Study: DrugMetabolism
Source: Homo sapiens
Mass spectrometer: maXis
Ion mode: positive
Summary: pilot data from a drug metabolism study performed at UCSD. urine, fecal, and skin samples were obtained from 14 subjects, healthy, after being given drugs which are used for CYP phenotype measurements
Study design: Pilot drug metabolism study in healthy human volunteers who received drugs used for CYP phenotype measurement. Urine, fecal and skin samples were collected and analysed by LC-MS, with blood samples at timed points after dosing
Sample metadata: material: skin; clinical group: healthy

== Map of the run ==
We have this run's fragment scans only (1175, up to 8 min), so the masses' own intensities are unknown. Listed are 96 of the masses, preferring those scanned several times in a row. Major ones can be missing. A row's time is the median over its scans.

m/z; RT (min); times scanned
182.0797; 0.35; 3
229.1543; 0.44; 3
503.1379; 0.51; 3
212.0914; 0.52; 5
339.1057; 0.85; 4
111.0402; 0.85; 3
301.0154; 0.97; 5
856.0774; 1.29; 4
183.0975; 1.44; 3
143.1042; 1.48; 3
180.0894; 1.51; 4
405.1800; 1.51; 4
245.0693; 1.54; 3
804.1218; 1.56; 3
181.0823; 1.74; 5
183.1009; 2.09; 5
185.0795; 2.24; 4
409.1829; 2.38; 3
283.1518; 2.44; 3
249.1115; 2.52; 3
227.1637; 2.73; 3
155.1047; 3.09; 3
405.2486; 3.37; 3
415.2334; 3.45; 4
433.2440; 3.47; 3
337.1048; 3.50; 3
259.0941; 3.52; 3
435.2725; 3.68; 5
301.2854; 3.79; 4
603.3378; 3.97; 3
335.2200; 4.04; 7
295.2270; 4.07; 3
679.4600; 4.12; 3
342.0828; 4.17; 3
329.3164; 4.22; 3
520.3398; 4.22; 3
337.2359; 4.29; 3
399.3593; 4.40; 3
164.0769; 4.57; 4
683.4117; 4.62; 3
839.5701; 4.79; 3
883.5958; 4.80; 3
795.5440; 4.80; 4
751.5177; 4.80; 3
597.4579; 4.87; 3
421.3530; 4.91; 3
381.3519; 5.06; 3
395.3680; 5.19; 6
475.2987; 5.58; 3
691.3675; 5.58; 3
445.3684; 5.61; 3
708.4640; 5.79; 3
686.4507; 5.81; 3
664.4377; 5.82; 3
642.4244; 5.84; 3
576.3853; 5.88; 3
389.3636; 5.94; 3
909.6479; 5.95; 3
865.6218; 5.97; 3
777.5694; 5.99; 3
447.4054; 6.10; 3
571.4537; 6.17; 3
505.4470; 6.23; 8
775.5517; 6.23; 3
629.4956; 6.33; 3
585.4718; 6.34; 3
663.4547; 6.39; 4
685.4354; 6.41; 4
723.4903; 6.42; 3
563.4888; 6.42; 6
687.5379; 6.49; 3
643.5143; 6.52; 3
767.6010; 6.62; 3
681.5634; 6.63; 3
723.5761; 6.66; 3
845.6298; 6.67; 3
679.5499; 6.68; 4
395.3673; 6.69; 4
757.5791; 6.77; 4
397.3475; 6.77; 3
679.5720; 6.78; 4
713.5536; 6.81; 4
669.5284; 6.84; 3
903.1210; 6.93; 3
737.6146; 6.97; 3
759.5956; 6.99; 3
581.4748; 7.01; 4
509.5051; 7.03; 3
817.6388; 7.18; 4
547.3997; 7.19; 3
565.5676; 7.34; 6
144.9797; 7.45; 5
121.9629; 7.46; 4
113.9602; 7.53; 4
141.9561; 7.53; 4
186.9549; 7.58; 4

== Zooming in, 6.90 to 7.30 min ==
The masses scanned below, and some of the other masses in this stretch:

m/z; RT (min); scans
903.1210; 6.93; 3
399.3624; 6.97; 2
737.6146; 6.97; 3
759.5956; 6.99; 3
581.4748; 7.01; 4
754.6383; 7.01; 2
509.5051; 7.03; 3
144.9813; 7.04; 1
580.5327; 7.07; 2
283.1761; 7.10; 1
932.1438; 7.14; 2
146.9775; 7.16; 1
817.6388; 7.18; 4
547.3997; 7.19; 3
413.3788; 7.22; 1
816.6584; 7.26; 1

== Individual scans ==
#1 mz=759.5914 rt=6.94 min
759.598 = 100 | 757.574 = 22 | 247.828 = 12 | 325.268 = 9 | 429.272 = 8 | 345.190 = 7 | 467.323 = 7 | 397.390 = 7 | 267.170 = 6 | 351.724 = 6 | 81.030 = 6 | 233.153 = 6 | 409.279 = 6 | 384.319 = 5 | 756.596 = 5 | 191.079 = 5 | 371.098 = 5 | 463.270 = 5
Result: Tentative composition C41H84NaO10+. This ion alone may not settle the call.

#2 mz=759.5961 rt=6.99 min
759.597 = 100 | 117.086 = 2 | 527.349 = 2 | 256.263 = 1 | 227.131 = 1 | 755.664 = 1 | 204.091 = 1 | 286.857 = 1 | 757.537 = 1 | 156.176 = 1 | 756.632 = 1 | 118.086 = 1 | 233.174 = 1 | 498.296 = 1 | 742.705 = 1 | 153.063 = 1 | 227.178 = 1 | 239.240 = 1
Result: Tentative composition C41H84NaO10+. This ion alone may not settle the call.

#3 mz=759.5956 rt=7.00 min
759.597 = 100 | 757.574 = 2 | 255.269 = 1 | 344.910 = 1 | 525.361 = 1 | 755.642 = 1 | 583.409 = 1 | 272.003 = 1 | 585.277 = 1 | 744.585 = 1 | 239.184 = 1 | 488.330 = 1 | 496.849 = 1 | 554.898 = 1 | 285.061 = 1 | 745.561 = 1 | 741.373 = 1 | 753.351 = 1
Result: Tentative composition C41H84NaO10+. This ion alone may not settle the call.

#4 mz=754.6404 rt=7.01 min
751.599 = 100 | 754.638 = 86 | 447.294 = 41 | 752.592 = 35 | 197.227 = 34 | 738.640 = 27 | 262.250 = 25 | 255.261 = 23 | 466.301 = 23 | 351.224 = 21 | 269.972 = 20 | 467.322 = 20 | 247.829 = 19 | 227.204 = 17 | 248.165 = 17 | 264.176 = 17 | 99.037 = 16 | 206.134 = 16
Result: Tentative composition C41H88NO10+. This ion alone may not settle the call. Some main peaks are unassigned, so the spectrum may be mixed.

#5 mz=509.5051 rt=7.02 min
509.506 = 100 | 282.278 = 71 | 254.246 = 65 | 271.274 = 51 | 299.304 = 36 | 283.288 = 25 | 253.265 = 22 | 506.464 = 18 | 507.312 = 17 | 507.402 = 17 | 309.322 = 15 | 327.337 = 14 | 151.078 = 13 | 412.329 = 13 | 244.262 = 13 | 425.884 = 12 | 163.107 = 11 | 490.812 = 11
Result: Ion C32H65N2O2+, likely [M+H]+ of C32H64N2O2; structure open. Likely class: Fatty Acyls. A better scan would help confirm this.
Chance of each structure for C32H64N2O2 [M+H]+:
- 41% N-[2-(tetradecanoylamino)ethyl]hexadecanamide, CCCCCCCCCCCCCCCC(=O)NCCNC(=O)CCCCCCCCCCCCC
- 59% none of these
Peak formulas, by exact mass:
- 509.506 C32H65N2O2+ precursor
- 327.337 C20H43N2O+
- 309.322 C20H41N2+
- 299.304 C18H39N2O+
- 282.278 C18H36NO+
- 271.274 C16H35N2O+
- 254.246 C16H32NO+
- 253.265 C16H33N2+
- 244.262 C15H34NO+

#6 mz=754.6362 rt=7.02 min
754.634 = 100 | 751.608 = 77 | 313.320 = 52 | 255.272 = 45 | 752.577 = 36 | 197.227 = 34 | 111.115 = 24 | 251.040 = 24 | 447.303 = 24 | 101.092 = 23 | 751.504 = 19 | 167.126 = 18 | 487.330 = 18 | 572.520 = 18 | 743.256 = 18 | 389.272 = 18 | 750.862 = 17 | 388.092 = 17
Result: Tentative composition C41H88NO10+. This ion alone may not settle the call. Some main peaks are unassigned, so the spectrum may be mixed.

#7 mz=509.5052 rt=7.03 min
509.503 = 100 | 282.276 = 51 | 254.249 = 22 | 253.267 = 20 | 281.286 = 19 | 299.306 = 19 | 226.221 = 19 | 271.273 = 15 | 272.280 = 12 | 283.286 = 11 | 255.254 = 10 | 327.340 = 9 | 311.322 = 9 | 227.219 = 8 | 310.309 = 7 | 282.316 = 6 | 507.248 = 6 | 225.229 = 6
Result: Ion C32H65N2O2+, likely [M+H]+ of C32H64N2O2; structure open. Likely class: Fatty Acyls. A better scan would help confirm this.
Chance of each structure for C32H64N2O2 [M+H]+:
- 41% N-[2-(tetradecanoylamino)ethyl]hexadecanamide, CCCCCCCCCCCCCCCC(=O)NCCNC(=O)CCCCCCCCCCCCC
- 59% none of these
Peak formulas, by exact mass:
- 509.503 C32H65N2O2+ precursor
- 310.309 C20H40NO+
- 299.306 C18H39N2O+
- 282.316 C19H40N+
- 282.276 C18H36NO+
- 281.286 C19H37O+
- 271.273 C16H35N2O+
- 254.249 C16H32NO+

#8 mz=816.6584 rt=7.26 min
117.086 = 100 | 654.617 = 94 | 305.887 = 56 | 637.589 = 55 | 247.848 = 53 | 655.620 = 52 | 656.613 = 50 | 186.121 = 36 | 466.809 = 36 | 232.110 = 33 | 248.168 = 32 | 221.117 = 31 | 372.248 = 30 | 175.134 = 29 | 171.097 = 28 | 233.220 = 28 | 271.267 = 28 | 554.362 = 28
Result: Tentative composition C46H90NO10+. A better scan would help confirm this. Some main peaks are unassigned, so the spectrum may be mixed.

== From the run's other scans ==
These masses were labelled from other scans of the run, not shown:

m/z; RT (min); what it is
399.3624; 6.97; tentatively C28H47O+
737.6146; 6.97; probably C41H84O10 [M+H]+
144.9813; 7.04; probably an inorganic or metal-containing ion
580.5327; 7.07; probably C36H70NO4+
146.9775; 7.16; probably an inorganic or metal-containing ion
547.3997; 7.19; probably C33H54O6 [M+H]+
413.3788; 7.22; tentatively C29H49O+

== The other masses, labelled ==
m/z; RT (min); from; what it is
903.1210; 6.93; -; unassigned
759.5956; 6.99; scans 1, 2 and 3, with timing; probably [M+Na]+ of the molecule that gives 737.6146 (C41H84O10)
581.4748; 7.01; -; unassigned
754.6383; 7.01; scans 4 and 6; tentatively C41H88NO10+ (the spectrum may be mixed)
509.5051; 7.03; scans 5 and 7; probably C32H64N2O2 [M+H]+
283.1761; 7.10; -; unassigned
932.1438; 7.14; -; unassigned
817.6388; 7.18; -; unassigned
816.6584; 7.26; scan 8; tentatively C46H90NO10+ (the spectrum may be mixed)

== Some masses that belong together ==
- At 6.97 min, 2 masses probably come from one molecule, C41H84O10: 737.6146 [M+H]+ and 759.5956 [M+Na]+.